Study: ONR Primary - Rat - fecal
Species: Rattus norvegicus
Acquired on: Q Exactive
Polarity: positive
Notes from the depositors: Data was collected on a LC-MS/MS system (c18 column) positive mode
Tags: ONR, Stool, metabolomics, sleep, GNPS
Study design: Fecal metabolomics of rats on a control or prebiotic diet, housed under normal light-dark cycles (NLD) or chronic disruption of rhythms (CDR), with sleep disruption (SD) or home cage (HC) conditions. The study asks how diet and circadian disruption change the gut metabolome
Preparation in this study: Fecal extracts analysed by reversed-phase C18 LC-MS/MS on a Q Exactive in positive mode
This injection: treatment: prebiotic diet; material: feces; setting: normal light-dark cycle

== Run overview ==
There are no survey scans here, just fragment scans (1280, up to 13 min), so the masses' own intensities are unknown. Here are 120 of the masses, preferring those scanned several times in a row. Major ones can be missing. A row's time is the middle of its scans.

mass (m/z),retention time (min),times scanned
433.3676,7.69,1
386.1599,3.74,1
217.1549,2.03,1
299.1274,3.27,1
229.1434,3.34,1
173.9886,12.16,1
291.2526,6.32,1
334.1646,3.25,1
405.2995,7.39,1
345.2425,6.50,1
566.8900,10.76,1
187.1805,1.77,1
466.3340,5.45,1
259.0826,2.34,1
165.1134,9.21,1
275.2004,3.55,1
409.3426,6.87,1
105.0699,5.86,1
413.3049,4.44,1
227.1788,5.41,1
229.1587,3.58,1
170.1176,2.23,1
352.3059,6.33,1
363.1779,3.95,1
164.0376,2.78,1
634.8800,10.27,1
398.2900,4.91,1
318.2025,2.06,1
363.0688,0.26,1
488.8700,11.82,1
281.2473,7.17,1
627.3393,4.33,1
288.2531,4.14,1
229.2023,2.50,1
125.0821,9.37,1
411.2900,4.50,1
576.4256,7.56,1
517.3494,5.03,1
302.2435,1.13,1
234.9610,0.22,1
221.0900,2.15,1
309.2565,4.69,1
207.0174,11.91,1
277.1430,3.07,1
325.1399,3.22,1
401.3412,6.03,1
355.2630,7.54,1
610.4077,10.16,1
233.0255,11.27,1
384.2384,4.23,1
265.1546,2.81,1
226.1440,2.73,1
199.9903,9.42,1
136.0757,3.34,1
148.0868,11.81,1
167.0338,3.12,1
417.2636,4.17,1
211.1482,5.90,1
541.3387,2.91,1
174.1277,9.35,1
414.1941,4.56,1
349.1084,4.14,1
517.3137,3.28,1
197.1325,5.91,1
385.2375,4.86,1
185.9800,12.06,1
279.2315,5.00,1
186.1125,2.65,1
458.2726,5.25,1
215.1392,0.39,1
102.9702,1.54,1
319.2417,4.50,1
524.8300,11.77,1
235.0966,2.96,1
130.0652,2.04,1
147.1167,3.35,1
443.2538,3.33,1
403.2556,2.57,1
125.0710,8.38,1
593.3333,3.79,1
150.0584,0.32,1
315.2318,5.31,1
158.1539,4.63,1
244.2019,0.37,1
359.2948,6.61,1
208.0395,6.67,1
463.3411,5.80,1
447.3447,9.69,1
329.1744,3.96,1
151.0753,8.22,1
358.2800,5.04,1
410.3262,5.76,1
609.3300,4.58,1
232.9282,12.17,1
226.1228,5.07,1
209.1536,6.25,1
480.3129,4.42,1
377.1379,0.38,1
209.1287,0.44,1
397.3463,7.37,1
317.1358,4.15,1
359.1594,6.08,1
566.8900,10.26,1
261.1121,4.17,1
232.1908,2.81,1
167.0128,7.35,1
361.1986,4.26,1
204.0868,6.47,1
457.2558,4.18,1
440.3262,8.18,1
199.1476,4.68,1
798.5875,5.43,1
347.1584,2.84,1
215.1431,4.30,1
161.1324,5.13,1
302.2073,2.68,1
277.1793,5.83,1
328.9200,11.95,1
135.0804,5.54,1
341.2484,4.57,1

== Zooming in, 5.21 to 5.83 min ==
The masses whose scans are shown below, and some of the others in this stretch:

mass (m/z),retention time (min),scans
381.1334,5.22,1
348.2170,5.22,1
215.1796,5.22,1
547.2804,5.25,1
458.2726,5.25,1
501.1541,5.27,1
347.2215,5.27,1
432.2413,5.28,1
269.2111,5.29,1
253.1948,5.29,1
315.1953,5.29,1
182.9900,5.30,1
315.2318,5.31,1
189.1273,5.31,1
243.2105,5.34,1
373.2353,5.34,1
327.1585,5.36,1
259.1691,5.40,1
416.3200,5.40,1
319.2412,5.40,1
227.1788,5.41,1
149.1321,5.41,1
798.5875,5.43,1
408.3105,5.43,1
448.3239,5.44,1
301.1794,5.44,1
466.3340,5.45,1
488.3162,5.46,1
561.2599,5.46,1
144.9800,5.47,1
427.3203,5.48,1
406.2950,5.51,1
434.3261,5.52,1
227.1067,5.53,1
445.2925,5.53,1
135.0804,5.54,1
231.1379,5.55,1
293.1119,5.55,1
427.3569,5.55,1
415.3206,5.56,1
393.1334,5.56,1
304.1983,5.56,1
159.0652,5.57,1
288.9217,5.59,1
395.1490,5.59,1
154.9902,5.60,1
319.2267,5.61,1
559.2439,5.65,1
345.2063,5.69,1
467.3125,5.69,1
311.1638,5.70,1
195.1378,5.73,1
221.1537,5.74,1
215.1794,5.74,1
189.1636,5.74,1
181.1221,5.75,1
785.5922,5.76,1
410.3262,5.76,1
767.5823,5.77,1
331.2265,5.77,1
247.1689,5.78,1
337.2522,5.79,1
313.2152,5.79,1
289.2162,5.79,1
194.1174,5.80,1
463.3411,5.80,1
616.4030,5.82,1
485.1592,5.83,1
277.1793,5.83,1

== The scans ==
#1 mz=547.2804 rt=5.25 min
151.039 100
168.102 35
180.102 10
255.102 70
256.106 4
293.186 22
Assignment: Best ion formula, uncertain: C32H39N2O6+. Estimated probability 0.65.
Peaks:
  293.186: C16H25N2O3+
  255.102: C16H15O3+
  180.102: C10H14NO2+
  168.102: C9H14NO2+
  151.039: C8H7O3+

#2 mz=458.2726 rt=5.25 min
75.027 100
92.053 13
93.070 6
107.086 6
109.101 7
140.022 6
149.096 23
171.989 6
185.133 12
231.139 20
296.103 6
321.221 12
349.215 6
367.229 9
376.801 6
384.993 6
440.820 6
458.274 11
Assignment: By mass alone: 149.096 C10H13O+, 109.101 C8H13+, 107.086 C8H11+, 93.070 C7H9+. Ranked ion formulas (unconfirmed): C27H40NO3S+, score 0.49.

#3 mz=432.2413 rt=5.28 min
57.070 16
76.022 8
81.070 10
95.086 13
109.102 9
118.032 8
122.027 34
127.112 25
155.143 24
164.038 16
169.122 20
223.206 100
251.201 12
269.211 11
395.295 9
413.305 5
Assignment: Ion C21H38NO6S+, likely [M+H]+ of C21H37NO6S; structure open. Estimated probability 0.90. Likely class: Carboxylic acids and derivatives.
Peaks:
  269.211: C16H29O3+
  251.201: C16H27O2+
  223.206: C15H27O+
  169.122: C10H17O2+
  164.038: C5H10NO3S+
  155.143: C10H19O+
  127.112: C8H15O+
  122.027: C3H8NO2S+
  118.032: C4H8NOS+
  109.102: C8H13+
  95.086: C7H11+
  81.070: C6H9+
  76.022: C2H6NS+
  57.070: C4H9+

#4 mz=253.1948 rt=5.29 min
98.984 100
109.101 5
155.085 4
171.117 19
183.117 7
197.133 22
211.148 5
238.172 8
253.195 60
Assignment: Ion formula C19H25+; adduct and structure open. This scan alone may not settle the call.

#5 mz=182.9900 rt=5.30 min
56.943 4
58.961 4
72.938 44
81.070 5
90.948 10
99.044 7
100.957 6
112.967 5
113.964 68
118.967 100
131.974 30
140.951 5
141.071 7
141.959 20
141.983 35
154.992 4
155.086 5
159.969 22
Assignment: Reads as inorganic or metal-containing ion. Estimated probability 0.80.

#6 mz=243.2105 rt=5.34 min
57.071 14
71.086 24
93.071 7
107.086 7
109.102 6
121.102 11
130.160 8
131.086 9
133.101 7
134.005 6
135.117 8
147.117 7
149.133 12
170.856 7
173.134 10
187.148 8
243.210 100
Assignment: Ion formula C18H27+; adduct and structure open. This scan alone may not settle the call. Estimated probability 0.96.
Peaks:
  243.210: C18H27+ precursor
  187.148: C14H19+ (C4H8 lost)
  149.133: C11H17+ (C7H10 lost)
  147.117: C11H15+ (C7H12 lost)
  135.117: C10H15+
  133.101: C10H13+
  131.086: C10H11+
  121.102: C9H13+
  109.102: C8H13+
  107.086: C8H11+
  93.071: C7H9+
  71.086: C5H11+
  57.071: C4H9+

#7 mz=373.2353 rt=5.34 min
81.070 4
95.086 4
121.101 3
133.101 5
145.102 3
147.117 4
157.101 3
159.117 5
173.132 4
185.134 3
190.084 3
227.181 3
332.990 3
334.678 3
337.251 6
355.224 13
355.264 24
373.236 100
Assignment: Best ion formula, uncertain: C21H34NaO4+. This ion alone may not settle the call. Estimated probability 0.86.
Peaks:
  373.236: C21H34NaO4+ precursor
  355.224: C21H32NaO3+ (H2O lost)
  227.181: C17H23+
  173.132: C13H17+
  159.117: C12H15+
  157.101: C12H13+
  147.117: C11H15+
  145.102: C11H13+
  133.101: C10H13+
  121.101: C9H13+
  95.086: C7H11+
  81.070: C6H9+

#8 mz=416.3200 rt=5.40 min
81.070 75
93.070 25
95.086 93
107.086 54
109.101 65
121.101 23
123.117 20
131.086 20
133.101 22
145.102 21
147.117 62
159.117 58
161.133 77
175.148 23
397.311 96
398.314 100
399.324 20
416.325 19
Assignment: By mass alone: 161.133 C12H17+, 159.117 C12H15+, 147.117 C11H15+, 145.102 C11H13+, 133.101 C10H13+, 131.086 C10H11+, 123.117 C9H15+, 121.101 C9H13+, 109.101 C8H13+, 107.086 C8H11+, 95.086 C7H11+, 93.070 C7H9+, 81.070 C6H9+.

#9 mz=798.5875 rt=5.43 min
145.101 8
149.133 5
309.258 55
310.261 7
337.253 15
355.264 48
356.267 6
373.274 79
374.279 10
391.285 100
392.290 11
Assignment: [2M+NH4]+ of C24H38O4; probably 12-Ketolithocholic acid, CC(CCC(=O)O)C1CCC2C3CCC4CC(O)CCC4(C)C3CC(=O)C12C or a near isomer. Estimated probability 0.76. Likely class: Steroids and steroid derivatives. This ion alone may not settle the call.
Peaks:
  391.285: C24H39O4+
  373.274: C24H37O3+
  355.264: C24H35O2+
  337.253: C24H33O+
  309.258: C23H33+
  149.133: C11H17+
  145.101: C11H13+

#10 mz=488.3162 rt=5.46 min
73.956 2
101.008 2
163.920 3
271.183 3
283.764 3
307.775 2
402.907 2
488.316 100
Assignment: Best ion formula, uncertain: C27H47NNaO3S+. This ion alone may not settle the call.

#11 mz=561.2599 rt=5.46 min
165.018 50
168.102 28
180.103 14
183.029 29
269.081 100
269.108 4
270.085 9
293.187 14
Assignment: Ranked ion formulas (unconfirmed): C32H37N2O7+, score 0.21.

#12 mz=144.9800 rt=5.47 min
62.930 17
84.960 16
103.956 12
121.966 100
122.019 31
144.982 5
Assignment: Reads as inorganic or metal-containing ion. Estimated probability 0.80.

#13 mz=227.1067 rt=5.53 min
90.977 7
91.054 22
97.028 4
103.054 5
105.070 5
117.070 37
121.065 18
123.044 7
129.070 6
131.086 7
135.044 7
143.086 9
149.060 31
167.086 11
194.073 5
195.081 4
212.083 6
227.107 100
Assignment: Tentatively Pinosylvin methyl ether, COc1cc(O)cc(C=Cc2ccccc2)c1 (C15H14O2, [M+H]+). Estimated probability 0.65. Likely class: Stilbenes.
Candidates for C15H14O2 [M+H]+, with the chance of each:
  65% Pinosylvin methyl ether, COc1cc(O)cc(C=Cc2ccccc2)c1
  4% C=C1C(OC)=CC(=O)C1C=Cc1ccccc1
  3% 5-methoxy-2-[(E)-2-phenylethenyl]phenol, COc1ccc(C=Cc2ccccc2)c(O)c1
  28% other
Peaks:
  227.107: C15H15O2+ precursor
  212.083: C14H12O2+•
  195.081: C14H11O+ (CH4O lost)
  194.073: C14H10O+•
  167.086: C13H11+ (C2H4O2 lost)
  149.060: C9H9O2+ (C6H6 lost)
  143.086: C11H11+ (C4H4O2 lost)
  135.044: C8H7O2+ (C7H8 lost)
  131.086: C10H11+ (C5H4O2 lost)
  129.070: C10H9+ (C5H6O2 lost)
  123.044: C7H7O2+
  121.065: C8H9O+
  117.070: C9H9+
  105.070: C8H9+
  103.054: C8H7+
  97.028: C5H5O2+
  91.054: C7H7+

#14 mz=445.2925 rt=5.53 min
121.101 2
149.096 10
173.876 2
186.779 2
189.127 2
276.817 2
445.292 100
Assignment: Tentatively Cholic Acid, Methyl Ester, COC(=O)CCC(C)C1CCC2C3C(O)CC4CC(O)CCC4(C)C3CC(O)C12C or a related isomer (C25H42O5, [M+Na]+). This ion alone may not settle the call. Estimated probability 0.57.
Peaks:
  445.292: C25H42NaO5+ precursor
  189.127: C13H17O+
  149.096: C10H13O+
  121.101: C9H13+

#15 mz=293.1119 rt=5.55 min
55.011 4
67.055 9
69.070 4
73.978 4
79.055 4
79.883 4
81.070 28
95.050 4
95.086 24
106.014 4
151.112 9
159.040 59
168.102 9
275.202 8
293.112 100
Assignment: By mass alone: 151.112 C10H15O+, 95.086 C7H11+, 95.050 C6H7O+, 81.070 C6H9+, 79.055 C6H7+, 69.070 C5H9+, 67.055 C5H7+. Ranked ion formulas (unconfirmed): C14H17N2O5+, score 0.32.

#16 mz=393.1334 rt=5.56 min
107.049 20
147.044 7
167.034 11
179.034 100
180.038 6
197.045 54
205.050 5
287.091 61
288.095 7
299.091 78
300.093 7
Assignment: Ion C23H21O6+, likely [M+H]+ of C23H20O6; structure open. Estimated probability 1.00. Likely class: Diarylheptanoids.
Candidates for C23H20O6 [M+H]+, with the chance of each:
  17% COc1cc(O)c(Cc2ccccc2O)c(O)c1C(=O)C=Cc1ccc(O)cc1
  14% methylphelligrin A, COc1cc2c(c(O)c1Cc1ccccc1O)C(=O)CC(c1ccc(O)cc1)O2
  11% Methylphelligrin B, COc1cc(O)c2c(c1Cc1ccccc1O)OC(c1ccc(O)cc1)CC2=O
  10% COc1cc(O)c(Cc2ccccc2O)c2c1C(=O)CC(c1ccc(O)cc1)O2 (in silico)
  48% other
Peaks:
  299.091: C17H15O5+ (C6H6O lost)
  287.091: C16H15O5+
  205.050: C11H9O4+
  197.045: C9H9O5+
  179.034: C9H7O4+
  167.034: C8H7O4+
  147.044: C9H7O2+
  107.049: C7H7O+

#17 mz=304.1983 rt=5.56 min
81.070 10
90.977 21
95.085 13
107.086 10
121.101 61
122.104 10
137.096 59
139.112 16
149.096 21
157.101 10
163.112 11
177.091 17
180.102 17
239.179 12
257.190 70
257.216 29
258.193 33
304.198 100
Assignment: Best ion formula, uncertain: C19H27O3+. The selected precursor is its M+1 isotope peak. Estimated probability 0.57.

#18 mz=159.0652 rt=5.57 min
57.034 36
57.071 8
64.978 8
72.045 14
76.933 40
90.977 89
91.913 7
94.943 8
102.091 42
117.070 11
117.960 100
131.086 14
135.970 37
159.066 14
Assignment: Best ion formula, uncertain: C7H11O4+.

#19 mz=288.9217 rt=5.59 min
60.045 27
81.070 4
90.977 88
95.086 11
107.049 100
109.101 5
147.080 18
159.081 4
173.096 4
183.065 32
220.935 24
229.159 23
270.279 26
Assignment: By mass alone: 60.045 C2H6NO+.

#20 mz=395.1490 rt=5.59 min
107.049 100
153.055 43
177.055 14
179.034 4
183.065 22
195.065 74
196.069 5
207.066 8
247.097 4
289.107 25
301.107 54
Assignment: Tentatively COc1cc(O)c(Cc2ccccc2O)c(O)c1C(=O)CCc1ccc(O)cc1 (C23H22O6, [M+H]+). Estimated probability 0.59. Likely class: Diarylheptanoids.
Candidates for C23H22O6 [M+H]+, with the chance of each:
  59% COc1cc(O)c(Cc2ccccc2O)c(O)c1C(=O)CCc1ccc(O)cc1
  41% other
Peaks:
  301.107: C17H17O5+ (C6H6O lost)
  289.107: C16H17O5+
  247.097: C14H15O4+
  207.066: C11H11O4+
  195.065: C10H11O4+
  183.065: C9H11O4+
  179.034: C9H7O4+
  177.055: C10H9O3+
  153.055: C8H9O3+
  107.049: C7H7O+

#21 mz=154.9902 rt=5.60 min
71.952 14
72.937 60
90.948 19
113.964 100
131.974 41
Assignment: Reads as inorganic or metal-containing ion. Estimated probability 0.80.

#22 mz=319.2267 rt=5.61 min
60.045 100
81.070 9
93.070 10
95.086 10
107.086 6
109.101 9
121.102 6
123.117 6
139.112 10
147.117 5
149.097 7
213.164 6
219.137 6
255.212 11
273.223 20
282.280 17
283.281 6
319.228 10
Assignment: Ion formula C20H31O3+; adduct and structure open. This scan alone may not settle the call. Much of the strong signal is not assigned to this ion.

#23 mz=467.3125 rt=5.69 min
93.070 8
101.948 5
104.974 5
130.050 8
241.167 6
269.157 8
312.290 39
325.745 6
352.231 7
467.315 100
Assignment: Ion formula C28H44NaO4+; adduct and structure open. This ion alone may not settle the call.

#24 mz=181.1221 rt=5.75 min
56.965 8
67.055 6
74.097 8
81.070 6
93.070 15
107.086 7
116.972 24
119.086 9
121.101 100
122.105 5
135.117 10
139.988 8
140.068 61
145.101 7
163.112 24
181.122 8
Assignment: Ion C11H17O2+, likely [M+H]+ of C11H16O2; structure open. Estimated probability 0.88.
Peaks:
  181.122: C11H17O2+ precursor
  163.112: C11H15O+ (H2O lost)
  145.101: C11H13+ (2 H2O lost)
  135.117: C10H15+ (CH2O2 lost)
  121.101: C9H13+ (C2H4O2 lost)
  119.086: C9H11+ (C2H6O2 lost)
  107.086: C8H11+ (C3H6O2 lost)
  93.070: C7H9+ (C4H8O2 lost)
  81.070: C6H9+
  67.055: C5H7+

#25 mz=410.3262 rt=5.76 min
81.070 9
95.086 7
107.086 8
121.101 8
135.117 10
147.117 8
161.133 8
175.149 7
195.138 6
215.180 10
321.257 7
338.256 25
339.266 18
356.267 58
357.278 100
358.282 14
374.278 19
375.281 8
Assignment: [M+NH4]+ of C24H40O4; probably Deoxycholic acid, CC(CCC(=O)O)C1CCC2C3CCC4CC(O)CCC4(C)C3CC(O)C12C or a near isomer.

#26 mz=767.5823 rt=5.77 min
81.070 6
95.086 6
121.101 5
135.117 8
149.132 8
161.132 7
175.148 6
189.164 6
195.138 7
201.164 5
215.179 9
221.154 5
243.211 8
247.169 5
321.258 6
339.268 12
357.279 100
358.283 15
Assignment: Tentatively CC(CCC(=O)OC1CCC2(C)C(CCC3C2CC(O)C2(C)C(C(C)CCC(=O)O)CCC32)C1)C1CCC2C3CCC4CC(O)CCC4(C)C3CC(O)C12C or a related isomer (C48H78O7, [M+H]+). Estimated probability 0.51. Likely class: Steroids and steroid derivatives.
Peaks:
  357.279: C24H37O2+
  339.268: C24H35O+
  321.258: C24H33+
  247.169: C16H23O2+
  243.211: C18H27+
  221.154: C14H21O2+
  215.179: C16H23+
  201.164: C15H21+
  195.138: C12H19O2+
  189.164: C14H21+
  175.148: C13H19+
  161.132: C12H17+
  149.132: C11H17+
  135.117: C10H15+
  121.101: C9H13+
  95.086: C7H11+
  81.070: C6H9+

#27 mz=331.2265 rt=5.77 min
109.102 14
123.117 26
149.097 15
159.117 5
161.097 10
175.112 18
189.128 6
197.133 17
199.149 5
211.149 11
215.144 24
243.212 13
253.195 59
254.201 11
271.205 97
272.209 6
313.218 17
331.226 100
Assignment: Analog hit: 7-hydroxy-1,4a-dimethyl-9-oxo-7-propan-2-yl-2,3,4,4b,5,6,10,10a-octahydrophenanthrene-1-carboxylic acid | CC(C)C1(O)C=C2C(=O)CC3C(C)(C(=O)O)CCCC3(C)C2CC1 | [M+H-H2O]+ | delta +14.0157 | +CH2. Ion formula C21H31O3+. Reads as one more CH2 (methylated form or homolog). The formula is firmer than the structure.
Peaks:
  331.226: C21H31O3+ precursor
  313.218: C21H29O2+ (H2O lost)
  271.205: C19H27O+ (C2H4O2 lost)
  253.195: C19H25+ (C2H6O3 lost)
  243.212: C18H27+ (C3H4O3 lost)
  215.144: C15H19O+
  211.149: C16H19+
  199.149: C15H19+
  197.133: C15H17+
  189.128: C13H17O+
  175.112: C12H15O+
  161.097: C11H13O+
  159.117: C12H15+
  149.097: C10H13O+
  123.117: C9H15+
  109.102: C8H13+

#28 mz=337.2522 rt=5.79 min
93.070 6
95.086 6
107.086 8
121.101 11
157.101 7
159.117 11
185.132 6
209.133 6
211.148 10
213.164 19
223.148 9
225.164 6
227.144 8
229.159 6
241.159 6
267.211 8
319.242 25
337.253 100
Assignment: Ion formula C24H33O+; adduct and structure open. Estimated probability 0.99.
Peaks:
  337.253: C24H33O+ precursor
  319.242: C24H31+ (H2O lost)
  267.211: C20H27+ (C4H6O lost)
  241.159: C17H21O+ (C7H12 lost)
  229.159: C16H21O+
  227.144: C16H19O+
  225.164: C17H21+
  223.148: C17H19+
  213.164: C16H21+
  211.148: C16H19+
  209.133: C16H17+
  185.132: C14H17+
  159.117: C12H15+
  157.101: C12H13+
  121.101: C9H13+
  107.086: C8H11+
  95.086: C7H11+
  93.070: C7H9+

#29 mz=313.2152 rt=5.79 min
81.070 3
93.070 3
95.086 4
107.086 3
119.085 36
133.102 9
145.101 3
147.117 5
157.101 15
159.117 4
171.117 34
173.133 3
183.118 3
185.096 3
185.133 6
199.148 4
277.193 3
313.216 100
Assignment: Best ion formula, uncertain: C21H29O2+. Estimated probability 0.81.
Peaks:
  313.216: C21H29O2+ precursor
  199.148: C15H19+
  185.133: C14H17+
  185.096: C13H13O+
  173.133: C13H17+
  171.117: C13H15+
  159.117: C12H15+
  157.101: C12H13+
  147.117: C11H15+
  145.101: C11H13+
  133.102: C10H13+
  119.085: C9H11+
  107.086: C8H11+
  95.086: C7H11+
  93.070: C7H9+
  81.070: C6H9+

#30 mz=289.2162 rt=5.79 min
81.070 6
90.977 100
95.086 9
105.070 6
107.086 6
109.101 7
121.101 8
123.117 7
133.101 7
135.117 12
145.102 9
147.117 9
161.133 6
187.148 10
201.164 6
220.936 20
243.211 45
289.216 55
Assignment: Ion formula C19H29O2+; adduct and structure open. Much of the strong signal is not assigned to this ion.

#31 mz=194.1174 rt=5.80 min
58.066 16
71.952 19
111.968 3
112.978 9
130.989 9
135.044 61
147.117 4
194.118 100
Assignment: Ion C11H16NO2+, likely [M]+ of C11H16NO2; structure open. Estimated probability 0.81.
Candidates for C11H16NO2 [M]+, with the chance of each:
  48% (4-carboxyphenyl)methyl-trimethylazanium, C[N+](C)(C)Cc1ccc(C(=O)O)cc1
  3% (3-carboxyphenyl)methyl-trimethylazanium, C[N+](C)(C)Cc1cccc(C(=O)O)c1
  49% other
Peaks:
  194.118: C11H16NO2+ precursor
  135.044: C8H7O2+ (C3H9N lost)
  58.066: C3H8N+

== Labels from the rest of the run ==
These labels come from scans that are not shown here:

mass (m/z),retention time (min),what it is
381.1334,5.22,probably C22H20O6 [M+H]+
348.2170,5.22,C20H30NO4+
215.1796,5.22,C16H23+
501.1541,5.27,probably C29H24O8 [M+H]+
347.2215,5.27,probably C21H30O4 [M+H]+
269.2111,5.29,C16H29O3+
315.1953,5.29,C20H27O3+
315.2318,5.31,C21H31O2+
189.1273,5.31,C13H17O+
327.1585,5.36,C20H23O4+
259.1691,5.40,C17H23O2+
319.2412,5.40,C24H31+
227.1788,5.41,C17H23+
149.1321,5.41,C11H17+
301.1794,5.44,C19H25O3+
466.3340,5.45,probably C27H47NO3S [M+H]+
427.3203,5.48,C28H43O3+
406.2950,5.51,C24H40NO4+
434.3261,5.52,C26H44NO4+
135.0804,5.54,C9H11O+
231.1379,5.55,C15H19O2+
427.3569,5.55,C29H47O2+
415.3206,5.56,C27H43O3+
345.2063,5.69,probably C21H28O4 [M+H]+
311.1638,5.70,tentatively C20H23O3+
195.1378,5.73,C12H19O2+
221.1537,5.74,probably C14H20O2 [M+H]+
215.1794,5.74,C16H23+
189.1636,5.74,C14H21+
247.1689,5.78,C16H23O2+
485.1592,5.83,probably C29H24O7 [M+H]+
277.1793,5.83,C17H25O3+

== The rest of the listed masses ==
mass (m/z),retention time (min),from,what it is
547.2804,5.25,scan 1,tentatively C32H39N2O6+
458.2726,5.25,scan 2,unknown
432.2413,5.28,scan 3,probably C21H37NO6S [M+H]+
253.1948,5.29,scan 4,probably C19H25+
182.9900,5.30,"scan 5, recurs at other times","probably an inorganic or metal-containing ion (perhaps background, or a peak's tail)"
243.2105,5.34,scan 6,probably C18H27+
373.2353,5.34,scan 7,tentatively C21H34NaO4+
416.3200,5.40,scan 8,unknown
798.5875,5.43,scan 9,"likely 12-Ketolithocholic acid or an isomer, C24H38O4 [2M+NH4]+"
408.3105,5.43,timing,probably [M+NH4]+ of the molecule that gives 798.5875 (likely 12-Ketolithocholic acid or an isomer)
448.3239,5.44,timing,probably [M+H-H2O]+ of the molecule that gives 466.3340 (C27H47NO3S)
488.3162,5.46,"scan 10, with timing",probably [M+Na]+ of the molecule that gives 466.3340 (C27H47NO3S)
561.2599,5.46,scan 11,unknown
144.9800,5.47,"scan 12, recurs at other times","probably an inorganic or metal-containing ion (perhaps background, or a peak's tail)"
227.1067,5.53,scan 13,"tentatively Pinosylvin methyl ether, C15H14O2 [M+H]+"
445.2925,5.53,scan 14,"tentatively Cholic Acid, Methyl Ester or an isomer, C25H42O5 [M+Na]+"
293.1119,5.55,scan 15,unknown
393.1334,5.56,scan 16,probably C23H20O6 [M+H]+
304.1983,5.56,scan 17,perhaps an isotope peak of C19H27O3+
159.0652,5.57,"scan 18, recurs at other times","tentatively C7H11O4+ (perhaps background, or a peak's tail)"
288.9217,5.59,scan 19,unknown
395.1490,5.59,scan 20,"tentatively COc1cc(O)c(Cc2ccccc2O)c(O)c1C(=O)CCc1ccc(O)cc1, C23H22O6 [M+H]+"
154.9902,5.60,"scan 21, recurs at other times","probably an inorganic or metal-containing ion (perhaps background, or a peak's tail)"
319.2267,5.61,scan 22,probably C20H31O3+ (the spectrum may be mixed)
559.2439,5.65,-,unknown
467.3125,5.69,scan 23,probably C28H44NaO4+
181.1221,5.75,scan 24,probably C11H16O2 [M+H]+
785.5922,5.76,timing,probably [2M+H]+ of the molecule that gives 410.3262 (likely Deoxycholic acid or an isomer)
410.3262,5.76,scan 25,"likely Deoxycholic acid or an isomer, C24H40O4 [M+NH4]+"
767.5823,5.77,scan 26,"tentatively CC(CCC(=O)OC1CCC2(C)C(CCC3C2CC(O)C2(C)C(C(C)CCC(=O)O)CCC32)C1)C1CCC2C3CCC4CC(O)CCC4(C)C3CC(O)C12C or an isomer, C48H78O7 [M+H]+"
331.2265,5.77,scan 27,C21H31O3+
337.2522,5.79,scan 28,C24H33O+
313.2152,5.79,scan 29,tentatively C21H29O2+
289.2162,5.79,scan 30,probably C19H29O2+ (the spectrum may be mixed)
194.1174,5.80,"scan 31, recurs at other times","probably C11H16NO2 [M]+ (perhaps background, or a peak's tail)"
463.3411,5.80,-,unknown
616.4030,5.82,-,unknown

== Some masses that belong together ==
- At 5.43 min, 2 masses probably come from one molecule, likely 12-Ketolithocholic acid or an isomer (C24H38O4): 798.5875 [2M+NH4]+ and 408.3105 [M+NH4]+.
- At 5.45 min, 3 masses probably come from one molecule, C27H47NO3S: 466.3340 [M+H]+, 488.3162 [M+Na]+ and 448.3239 [M+H-H2O]+.
- At 5.76 min, 2 masses probably come from one molecule, likely Deoxycholic acid or an isomer (C24H40O4): 410.3262 [M+NH4]+ and 785.5922 [2M+H]+.